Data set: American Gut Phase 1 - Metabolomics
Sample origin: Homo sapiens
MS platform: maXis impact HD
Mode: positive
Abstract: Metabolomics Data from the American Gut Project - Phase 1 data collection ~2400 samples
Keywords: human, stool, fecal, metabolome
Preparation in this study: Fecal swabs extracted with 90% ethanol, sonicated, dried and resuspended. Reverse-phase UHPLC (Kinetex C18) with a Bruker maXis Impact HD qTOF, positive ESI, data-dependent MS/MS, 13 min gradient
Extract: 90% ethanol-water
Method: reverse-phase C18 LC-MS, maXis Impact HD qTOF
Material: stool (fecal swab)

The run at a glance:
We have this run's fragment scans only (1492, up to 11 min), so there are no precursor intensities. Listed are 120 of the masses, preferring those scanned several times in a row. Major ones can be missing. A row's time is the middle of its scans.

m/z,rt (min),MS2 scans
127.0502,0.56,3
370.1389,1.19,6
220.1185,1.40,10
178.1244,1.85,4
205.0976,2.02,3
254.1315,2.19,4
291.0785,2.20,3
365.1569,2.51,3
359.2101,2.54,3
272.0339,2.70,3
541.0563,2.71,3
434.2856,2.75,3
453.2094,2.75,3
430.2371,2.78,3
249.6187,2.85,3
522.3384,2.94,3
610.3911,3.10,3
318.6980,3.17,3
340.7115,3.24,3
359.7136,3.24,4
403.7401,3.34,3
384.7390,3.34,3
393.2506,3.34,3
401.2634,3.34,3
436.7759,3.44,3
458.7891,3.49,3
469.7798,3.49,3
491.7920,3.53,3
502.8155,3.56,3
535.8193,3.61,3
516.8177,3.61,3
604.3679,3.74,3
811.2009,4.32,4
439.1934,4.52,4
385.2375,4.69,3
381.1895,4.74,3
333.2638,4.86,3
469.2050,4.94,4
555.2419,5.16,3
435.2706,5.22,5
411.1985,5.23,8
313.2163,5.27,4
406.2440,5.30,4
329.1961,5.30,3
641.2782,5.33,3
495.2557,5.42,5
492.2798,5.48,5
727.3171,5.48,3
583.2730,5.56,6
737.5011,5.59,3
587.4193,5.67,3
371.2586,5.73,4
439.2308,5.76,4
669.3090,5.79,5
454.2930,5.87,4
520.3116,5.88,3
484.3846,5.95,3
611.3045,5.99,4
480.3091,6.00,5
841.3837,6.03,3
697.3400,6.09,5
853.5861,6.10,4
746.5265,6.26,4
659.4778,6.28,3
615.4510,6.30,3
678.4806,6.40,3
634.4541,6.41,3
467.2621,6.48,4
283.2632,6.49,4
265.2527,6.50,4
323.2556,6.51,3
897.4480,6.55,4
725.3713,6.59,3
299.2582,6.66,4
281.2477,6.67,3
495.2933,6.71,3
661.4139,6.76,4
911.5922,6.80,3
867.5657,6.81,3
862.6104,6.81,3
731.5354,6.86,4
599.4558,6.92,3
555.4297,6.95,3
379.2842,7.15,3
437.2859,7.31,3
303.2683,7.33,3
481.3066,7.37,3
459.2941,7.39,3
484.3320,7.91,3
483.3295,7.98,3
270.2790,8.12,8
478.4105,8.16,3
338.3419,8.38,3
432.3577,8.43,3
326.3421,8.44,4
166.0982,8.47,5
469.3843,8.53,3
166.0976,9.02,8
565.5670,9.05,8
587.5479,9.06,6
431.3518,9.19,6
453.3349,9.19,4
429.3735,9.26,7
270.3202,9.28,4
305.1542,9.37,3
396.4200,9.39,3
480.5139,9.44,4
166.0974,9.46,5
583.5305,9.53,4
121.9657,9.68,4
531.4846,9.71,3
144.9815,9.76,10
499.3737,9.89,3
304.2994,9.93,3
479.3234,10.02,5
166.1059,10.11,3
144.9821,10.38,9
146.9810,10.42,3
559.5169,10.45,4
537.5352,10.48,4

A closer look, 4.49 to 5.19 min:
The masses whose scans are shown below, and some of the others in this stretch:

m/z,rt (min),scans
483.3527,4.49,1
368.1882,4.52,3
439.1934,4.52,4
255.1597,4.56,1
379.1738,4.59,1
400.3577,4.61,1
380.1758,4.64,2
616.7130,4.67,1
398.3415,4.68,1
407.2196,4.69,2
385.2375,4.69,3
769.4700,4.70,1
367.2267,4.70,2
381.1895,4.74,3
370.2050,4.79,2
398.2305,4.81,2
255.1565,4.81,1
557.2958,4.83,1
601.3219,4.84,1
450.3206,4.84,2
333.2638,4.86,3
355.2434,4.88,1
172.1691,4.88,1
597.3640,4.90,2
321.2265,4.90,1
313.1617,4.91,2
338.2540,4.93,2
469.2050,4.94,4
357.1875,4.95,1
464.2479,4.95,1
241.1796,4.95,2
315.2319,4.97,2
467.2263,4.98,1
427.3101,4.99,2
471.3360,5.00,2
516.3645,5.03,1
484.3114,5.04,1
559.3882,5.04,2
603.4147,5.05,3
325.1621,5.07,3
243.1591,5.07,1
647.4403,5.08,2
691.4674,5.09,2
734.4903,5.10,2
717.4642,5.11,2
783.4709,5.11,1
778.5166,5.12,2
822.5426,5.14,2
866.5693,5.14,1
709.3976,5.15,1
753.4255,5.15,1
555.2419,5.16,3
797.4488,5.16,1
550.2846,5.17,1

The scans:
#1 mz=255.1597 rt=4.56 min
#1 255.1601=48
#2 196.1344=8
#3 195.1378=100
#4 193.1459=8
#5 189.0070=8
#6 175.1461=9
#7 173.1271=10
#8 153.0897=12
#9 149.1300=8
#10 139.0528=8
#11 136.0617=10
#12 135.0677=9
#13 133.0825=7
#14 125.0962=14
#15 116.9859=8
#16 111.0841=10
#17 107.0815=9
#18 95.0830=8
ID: Ion formula probably C14H23O4+.
Chance of each structure for C14H22O4 [M+H]+: 0.07 [(4Z,6Z)-7-acetyloxydeca-4,6-dien-4-yl] acetate, CCCC(=CC=C(CCC)OC(C)=O)OC(C)=O | 0.06 CCC1(C(C)C)OC(=O)C(=C(C)OC(C)=O)C1C | 0.04 C=C1CC(C(C)(C)CC(C)(C)OC(C)=O)OC1=O | 0.83 not listed

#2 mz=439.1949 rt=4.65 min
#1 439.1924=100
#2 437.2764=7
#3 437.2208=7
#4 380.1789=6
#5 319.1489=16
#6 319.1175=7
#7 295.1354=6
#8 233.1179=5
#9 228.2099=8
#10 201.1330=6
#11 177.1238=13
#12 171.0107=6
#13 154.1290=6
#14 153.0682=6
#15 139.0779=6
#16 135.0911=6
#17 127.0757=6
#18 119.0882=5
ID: Ion formula probably C20H32NaO9+. A better scan would help confirm this.

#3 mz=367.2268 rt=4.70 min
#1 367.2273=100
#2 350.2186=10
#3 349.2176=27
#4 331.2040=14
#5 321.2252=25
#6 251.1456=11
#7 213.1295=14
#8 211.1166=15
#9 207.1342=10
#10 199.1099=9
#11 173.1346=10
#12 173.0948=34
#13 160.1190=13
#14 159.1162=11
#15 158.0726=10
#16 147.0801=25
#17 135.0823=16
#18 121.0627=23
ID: The ion is C24H31O3+.

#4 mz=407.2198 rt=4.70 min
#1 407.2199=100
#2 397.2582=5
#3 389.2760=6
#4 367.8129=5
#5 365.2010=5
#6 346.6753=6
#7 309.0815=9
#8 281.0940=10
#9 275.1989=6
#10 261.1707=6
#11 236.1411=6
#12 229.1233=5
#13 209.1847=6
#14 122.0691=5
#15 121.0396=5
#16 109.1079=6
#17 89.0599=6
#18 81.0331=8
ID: Ion formula probably C24H32NaO4+. A better scan would help confirm this.

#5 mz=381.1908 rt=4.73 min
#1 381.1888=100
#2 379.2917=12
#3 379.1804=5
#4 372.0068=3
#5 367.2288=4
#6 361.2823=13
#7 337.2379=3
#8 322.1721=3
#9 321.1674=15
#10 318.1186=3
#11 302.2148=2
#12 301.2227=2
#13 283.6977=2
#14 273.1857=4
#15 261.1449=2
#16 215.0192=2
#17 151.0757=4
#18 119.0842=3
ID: Ion formula probably C18H30NaO7+. A better scan would help confirm this.

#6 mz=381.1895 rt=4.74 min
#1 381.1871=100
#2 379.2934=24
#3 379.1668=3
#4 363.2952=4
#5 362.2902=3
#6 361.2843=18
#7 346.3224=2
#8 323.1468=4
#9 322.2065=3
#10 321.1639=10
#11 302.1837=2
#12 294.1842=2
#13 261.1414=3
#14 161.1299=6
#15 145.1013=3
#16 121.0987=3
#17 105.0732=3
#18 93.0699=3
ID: Ion formula probably C18H30NaO7+. A better scan would help confirm this.

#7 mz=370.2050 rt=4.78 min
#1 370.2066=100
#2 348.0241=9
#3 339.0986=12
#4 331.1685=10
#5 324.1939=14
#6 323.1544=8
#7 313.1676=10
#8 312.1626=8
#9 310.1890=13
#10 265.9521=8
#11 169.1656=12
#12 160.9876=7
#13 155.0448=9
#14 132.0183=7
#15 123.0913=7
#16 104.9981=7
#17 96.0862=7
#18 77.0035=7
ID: Ion formula probably C19H32NO4S+. A better scan would help confirm this.

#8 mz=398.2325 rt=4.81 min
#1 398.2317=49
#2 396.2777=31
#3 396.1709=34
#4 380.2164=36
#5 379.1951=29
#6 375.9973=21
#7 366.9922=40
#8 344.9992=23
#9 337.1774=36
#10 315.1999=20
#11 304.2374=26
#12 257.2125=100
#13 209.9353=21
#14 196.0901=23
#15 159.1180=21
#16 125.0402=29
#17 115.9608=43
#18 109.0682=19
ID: Ion formula probably C24H32NO4+.

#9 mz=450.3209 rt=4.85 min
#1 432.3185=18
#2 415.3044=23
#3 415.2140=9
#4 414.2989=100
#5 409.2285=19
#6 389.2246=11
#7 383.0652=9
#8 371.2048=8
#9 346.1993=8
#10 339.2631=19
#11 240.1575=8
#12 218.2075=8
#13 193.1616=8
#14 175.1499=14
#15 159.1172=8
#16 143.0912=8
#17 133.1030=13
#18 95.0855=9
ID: [M+H]+ of C26H43NO5; best candidate, uncertain: glycodeoxycholic acid, CC(CCC(=O)NCC(=O)O)C1CCC2C3CCC4CC(O)CCC4(C)C3CC(O)C12C.

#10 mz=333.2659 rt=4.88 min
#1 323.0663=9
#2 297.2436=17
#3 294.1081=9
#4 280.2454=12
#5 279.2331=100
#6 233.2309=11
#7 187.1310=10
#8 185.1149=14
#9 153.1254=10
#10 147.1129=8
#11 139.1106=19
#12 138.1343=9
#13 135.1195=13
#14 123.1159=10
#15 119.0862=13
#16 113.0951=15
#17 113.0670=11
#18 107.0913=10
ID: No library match. Formula: undetermined. Neutral losses: 2 H2O to 297.2436, 3 H2O to 279.2331. By mass alone: 123.1159 C9H15+, 119.0862 C9H11+.

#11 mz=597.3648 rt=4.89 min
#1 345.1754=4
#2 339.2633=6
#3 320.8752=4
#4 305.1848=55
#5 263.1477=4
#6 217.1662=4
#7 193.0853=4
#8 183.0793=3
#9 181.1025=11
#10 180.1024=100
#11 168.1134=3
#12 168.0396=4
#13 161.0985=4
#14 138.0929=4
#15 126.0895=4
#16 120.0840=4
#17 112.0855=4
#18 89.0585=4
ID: [M+H]+ of C33H48N4O6, probably Stercobilinogen, CCC1C(=O)NC(Cc2[nH]c(Cc3[nH]c(CC4NC(=O)C(C)C4CC)c(C)c3CCC(=O)O)c(CCC(=O)O)c2C)C1C. Likely class: Tetrapyrroles and derivatives.
Chance of each structure for C33H48N4O6 [M+H]+: 0.71 Stercobilinogen, CCC1C(=O)NC(Cc2[nH]c(Cc3[nH]c(CC4NC(=O)C(C)C4CC)c(C)c3CCC(=O)O)c(CCC(=O)O)c2C)C1C | 0.29 not listed

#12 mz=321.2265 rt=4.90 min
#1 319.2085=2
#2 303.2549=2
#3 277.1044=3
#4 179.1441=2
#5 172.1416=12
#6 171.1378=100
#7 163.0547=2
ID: [M+H]+ of C16H32O6, probably 2-[2-[2-(2-hydroxyethoxy)ethoxy]ethoxy]ethyl octanoate, CCCCCCCC(=O)OCCOCCOCCOCCO. Likely class: Fatty Acyls. A better scan would help confirm this.
Chance of each structure for C16H32O6 [M+H]+: 0.74 2-[2-[2-(2-hydroxyethoxy)ethoxy]ethoxy]ethyl octanoate, CCCCCCCC(=O)OCCOCCOCCOCCO | 0.26 not listed

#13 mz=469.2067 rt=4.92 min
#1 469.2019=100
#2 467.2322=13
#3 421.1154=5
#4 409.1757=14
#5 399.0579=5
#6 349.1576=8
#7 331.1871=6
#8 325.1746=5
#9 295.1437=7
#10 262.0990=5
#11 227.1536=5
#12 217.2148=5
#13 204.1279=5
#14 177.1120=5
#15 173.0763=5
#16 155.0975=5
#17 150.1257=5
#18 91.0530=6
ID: Ion formula probably C21H34NaO10+. A better scan would help confirm this.

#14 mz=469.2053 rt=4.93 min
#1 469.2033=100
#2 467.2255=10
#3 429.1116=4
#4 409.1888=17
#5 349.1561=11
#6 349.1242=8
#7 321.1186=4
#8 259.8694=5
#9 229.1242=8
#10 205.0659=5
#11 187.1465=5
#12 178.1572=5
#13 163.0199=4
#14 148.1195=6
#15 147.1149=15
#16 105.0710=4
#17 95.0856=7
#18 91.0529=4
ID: Ion formula probably C21H34NaO10+. A better scan would help confirm this.

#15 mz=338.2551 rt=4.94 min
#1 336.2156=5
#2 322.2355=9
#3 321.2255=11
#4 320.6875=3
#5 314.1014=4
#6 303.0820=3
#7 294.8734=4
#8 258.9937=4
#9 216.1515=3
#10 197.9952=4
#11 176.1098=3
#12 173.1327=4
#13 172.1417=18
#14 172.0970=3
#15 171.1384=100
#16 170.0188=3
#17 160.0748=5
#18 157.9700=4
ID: Appears at about the same time as scan 12, and together they fit one molecule, C16H32O6, as [M+H]+ there and [M+NH4]+ here. That would make the ion C16H36NO6+.

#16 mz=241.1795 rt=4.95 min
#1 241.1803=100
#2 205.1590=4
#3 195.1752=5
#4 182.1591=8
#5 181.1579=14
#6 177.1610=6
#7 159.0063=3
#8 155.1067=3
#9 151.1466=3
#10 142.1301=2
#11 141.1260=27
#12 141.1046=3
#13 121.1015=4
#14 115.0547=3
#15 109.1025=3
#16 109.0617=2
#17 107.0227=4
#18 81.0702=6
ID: The ion is C14H25O3+. A better scan would help confirm this.

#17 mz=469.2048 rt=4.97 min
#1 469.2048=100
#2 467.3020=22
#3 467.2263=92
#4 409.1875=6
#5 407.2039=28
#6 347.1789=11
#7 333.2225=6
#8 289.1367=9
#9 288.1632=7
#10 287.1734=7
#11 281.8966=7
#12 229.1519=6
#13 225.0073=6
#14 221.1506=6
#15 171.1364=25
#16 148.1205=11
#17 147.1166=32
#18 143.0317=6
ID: The ion is C21H34NaO10+. A better scan would help confirm this.

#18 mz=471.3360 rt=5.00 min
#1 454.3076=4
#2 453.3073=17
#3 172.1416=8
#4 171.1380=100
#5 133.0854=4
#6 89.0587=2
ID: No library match. Formula candidates: C24H47N4O3S+, score 0.17. By mass alone: 171.1380 C10H19O2+.

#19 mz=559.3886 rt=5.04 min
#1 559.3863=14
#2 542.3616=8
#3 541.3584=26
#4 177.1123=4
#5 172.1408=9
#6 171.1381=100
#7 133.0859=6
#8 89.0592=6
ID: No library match. Formula: undetermined. By mass alone: 171.1381 C10H19O2+, 89.0592 C4H9O2+.

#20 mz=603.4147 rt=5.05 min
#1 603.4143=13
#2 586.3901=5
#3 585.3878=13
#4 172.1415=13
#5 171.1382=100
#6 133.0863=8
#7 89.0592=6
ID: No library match. Formula candidates: C38H55N2O4+, score 0.18. By mass alone: 171.1382 C10H19O2+, 89.0592 C4H9O2+.

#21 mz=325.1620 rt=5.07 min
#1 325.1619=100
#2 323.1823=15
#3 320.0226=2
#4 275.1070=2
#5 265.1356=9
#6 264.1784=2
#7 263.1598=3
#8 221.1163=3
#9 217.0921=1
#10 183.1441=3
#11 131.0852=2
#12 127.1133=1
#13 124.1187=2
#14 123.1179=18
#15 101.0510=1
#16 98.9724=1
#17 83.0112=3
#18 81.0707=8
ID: Ion formula probably C15H26NaO6+. A better scan would help confirm this.

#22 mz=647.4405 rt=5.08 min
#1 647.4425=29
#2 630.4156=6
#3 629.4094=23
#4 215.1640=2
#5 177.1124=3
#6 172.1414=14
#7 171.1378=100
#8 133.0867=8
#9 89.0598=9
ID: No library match. Formula candidates: C40H59N2O5+, score 0.35. By mass alone: 89.0598 C4H9O2+.

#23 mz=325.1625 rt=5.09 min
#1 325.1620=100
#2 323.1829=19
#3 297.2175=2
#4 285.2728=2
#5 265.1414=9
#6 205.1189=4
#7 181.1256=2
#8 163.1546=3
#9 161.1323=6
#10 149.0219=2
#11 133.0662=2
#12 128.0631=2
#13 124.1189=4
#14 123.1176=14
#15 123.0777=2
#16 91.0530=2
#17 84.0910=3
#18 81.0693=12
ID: Ion formula probably C15H26NaO6+. A better scan would help confirm this.

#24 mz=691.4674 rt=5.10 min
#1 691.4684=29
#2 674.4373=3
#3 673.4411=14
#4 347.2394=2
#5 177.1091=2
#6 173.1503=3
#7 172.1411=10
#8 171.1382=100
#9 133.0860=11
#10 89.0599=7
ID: Ion formula probably C32H68NO14+. What was isolated is the M+1 isotope of that ion.

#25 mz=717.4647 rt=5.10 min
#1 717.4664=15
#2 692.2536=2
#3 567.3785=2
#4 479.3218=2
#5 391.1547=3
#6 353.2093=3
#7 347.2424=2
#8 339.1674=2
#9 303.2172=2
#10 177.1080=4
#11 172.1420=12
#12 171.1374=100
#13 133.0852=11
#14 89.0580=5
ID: [M+H]+ of C34H68O15, probably CCCCCCCC(=O)OCCOCCOCCOCCOCCOCCOCCOCCOCCOCCOCCOCCOCCO. Likely class: Fatty Acyls.
Chance of each structure for C34H68O15 [M+H]+: 0.72 CCCCCCCC(=O)OCCOCCOCCOCCOCCOCCOCCOCCOCCOCCOCCOCCOCCO | 0.28 not listed

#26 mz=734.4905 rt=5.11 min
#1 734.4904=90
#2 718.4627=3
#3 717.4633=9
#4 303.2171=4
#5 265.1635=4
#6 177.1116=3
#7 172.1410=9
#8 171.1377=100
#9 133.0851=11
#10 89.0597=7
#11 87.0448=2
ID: Appears at about the same time as scan 25, and the two masses fit one molecule, C34H68O15, as [M+H]+ there and [M+NH4]+ here. [M+NH4]+ of C34H68O15, probably CCCCCCCC(=O)OCCOCCOCCOCCOCCOCCOCCOCCOCCOCCOCCOCCOCCO.
Chance of each structure for C34H68O15 [M+NH4]+: 0.72 CCCCCCCC(=O)OCCOCCOCCOCCOCCOCCOCCOCCOCCOCCOCCOCCOCCO | 0.04 CCCCC(CC)C(=O)OCCOCCOCCOCCOCCOCCOCCOCCOCCOCCOCCOCCOCCO | 0.24 not listed

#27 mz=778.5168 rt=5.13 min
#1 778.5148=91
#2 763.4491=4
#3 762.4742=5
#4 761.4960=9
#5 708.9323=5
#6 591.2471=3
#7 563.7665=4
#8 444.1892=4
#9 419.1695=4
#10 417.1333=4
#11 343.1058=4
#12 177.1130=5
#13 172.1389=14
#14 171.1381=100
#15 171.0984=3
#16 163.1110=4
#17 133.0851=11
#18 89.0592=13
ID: [M+NH4]+ of C36H72O16; best candidate, uncertain: CCCCCCCC(=O)OCCOCCOCCOCCOCCOCCOCCOCCOCCOCCOCCOCCOCCOCCO. Likely class: Fatty Acyls.
Chance of each structure for C36H72O16 [M+NH4]+: 0.67 CCCCCCCC(=O)OCCOCCOCCOCCOCCOCCOCCOCCOCCOCCOCCOCCOCCOCCO | 0.04 CCCCC(CC)C(=O)OCCOCCOCCOCCOCCOCCOCCOCCOCCOCCOCCOCCOCCOCCO | 0.29 not listed

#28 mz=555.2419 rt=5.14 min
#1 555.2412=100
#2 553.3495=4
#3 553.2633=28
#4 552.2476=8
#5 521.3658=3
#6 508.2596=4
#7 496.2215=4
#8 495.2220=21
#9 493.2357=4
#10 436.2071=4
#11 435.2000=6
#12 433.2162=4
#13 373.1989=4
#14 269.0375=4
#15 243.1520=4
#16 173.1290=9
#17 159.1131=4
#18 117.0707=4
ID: Ion formula probably C25H40NaO12+. A better scan would help confirm this.

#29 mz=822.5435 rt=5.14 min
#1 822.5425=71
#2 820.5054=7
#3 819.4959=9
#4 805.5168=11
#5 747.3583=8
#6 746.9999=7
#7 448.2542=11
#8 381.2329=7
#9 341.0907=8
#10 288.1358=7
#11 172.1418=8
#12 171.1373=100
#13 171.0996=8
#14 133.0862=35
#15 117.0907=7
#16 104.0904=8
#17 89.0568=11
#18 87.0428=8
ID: [M+NH4]+ of C38H76O17; best candidate, uncertain: CCCCCCCC(=O)OCCOCCOCCOCCOCCOCCOCCOCCOCCOCCOCCOCCOCCOCCOCCO. Likely class: Fatty Acyls. A better scan would help confirm this.
Chance of each structure for C38H76O17 [M+NH4]+: 0.61 CCCCCCCC(=O)OCCOCCOCCOCCOCCOCCOCCOCCOCCOCCOCCOCCOCCOCCOCCO | 0.03 CCCCC(CC)C(=O)OCCOCCOCCOCCOCCOCCOCCOCCOCCOCCOCCOCCOCCOCCOCCO | 0.36 not listed

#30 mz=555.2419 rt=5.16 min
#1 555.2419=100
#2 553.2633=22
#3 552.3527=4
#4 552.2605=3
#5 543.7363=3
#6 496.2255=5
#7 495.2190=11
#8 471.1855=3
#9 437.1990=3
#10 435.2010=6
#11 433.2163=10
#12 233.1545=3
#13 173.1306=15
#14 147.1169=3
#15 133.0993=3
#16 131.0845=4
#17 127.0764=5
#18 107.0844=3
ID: Ion formula probably C25H40NaO12+.

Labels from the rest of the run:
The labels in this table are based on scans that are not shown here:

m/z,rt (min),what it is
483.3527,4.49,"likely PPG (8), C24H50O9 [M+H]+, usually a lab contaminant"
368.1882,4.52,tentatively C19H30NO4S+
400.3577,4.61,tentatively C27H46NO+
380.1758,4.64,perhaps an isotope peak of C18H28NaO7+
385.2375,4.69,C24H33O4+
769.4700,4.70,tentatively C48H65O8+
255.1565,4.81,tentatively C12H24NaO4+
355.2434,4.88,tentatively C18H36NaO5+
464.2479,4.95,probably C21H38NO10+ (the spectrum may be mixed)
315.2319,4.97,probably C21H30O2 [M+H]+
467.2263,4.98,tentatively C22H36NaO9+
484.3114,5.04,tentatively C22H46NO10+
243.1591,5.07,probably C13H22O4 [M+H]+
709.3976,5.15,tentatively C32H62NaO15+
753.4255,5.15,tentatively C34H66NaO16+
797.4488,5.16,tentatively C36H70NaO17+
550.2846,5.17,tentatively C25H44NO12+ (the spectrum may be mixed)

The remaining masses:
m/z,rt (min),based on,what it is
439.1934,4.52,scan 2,tentatively C20H32NaO9+
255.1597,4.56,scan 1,tentatively C14H23O4+
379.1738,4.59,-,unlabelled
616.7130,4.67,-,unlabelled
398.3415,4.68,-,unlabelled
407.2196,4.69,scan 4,tentatively C24H32NaO4+
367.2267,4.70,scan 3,probably C24H31O3+
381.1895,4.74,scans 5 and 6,tentatively C18H30NaO7+
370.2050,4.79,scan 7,tentatively C19H32NO4S+
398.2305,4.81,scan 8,tentatively C24H32NO4+
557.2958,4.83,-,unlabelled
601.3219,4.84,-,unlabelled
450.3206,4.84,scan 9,"tentatively glycodeoxycholic acid, C26H43NO5 [M+H]+"
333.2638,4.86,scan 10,unlabelled
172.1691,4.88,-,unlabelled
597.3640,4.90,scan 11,"likely Stercobilinogen, C33H48N4O6 [M+H]+"
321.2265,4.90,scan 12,"likely 2-[2-[2-(2-hydroxyethoxy)ethoxy]ethoxy]ethyl octanoate, C16H32O6 [M+H]+, usually a lab contaminant"
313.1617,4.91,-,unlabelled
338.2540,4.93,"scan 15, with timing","probably [M+NH4]+ of the molecule that gives 321.2265 (C16H32O6), usually a lab contaminant"
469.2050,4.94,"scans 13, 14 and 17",tentatively C21H34NaO10+
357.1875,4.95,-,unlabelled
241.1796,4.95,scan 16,probably C14H25O3+
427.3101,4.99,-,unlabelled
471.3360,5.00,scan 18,unlabelled
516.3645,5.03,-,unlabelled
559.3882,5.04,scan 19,unlabelled
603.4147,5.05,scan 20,unlabelled
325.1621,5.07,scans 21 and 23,tentatively C15H26NaO6+
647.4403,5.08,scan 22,unlabelled
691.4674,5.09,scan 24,perhaps an isotope peak of C32H68NO14+
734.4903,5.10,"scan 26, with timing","probably [M+NH4]+ of the molecule that gives 717.4642 (C34H68O15), usually a lab contaminant"
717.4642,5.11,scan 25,"likely CCCCCCCC(=O)OCCOCCOCCOCCOCCOCCOCCOCCOCCOCCOCCOCCOCCO, C34H68O15 [M+H]+, usually a lab contaminant"
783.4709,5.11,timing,"probably [M+Na]+ of the molecule that gives 778.5166 (C36H72O16), usually a lab contaminant"
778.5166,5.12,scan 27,"tentatively CCCCCCCC(=O)OCCOCCOCCOCCOCCOCCOCCOCCOCCOCCOCCOCCOCCOCCO, C36H72O16 [M+NH4]+, usually a lab contaminant"
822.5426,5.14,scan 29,"tentatively CCCCCCCC(=O)OCCOCCOCCOCCOCCOCCOCCOCCOCCOCCOCCOCCOCCOCCOCCO, C38H76O17 [M+NH4]+, usually a lab contaminant"
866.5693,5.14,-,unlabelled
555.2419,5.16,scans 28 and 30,tentatively C25H40NaO12+

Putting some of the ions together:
- At 4.90 min, 2 masses probably come from one molecule, likely 2-[2-[2-(2-hydroxyethoxy)ethoxy]ethoxy]ethyl octanoate (C16H32O6), usually a lab contaminant: 321.2265 [M+H]+ and 338.2540 [M+NH4]+.
- At 5.11 min, 2 masses probably come from one molecule, likely CCCCCCCC(=O)OCCOCCOCCOCCOCCOCCOCCOCCOCCOCCOCCOCCOCCO (C34H68O15), usually a lab contaminant: 717.4642 [M+H]+ and 734.4903 [M+NH4]+.
- At 5.12 min, 2 masses probably come from one molecule, tentatively CCCCCCCC(=O)OCCOCCOCCOCCOCCOCCOCCOCCOCCOCCOCCOCCOCCOCCO (C36H72O16), usually a lab contaminant: 778.5166 [M+NH4]+ and 783.4709 [M+Na]+.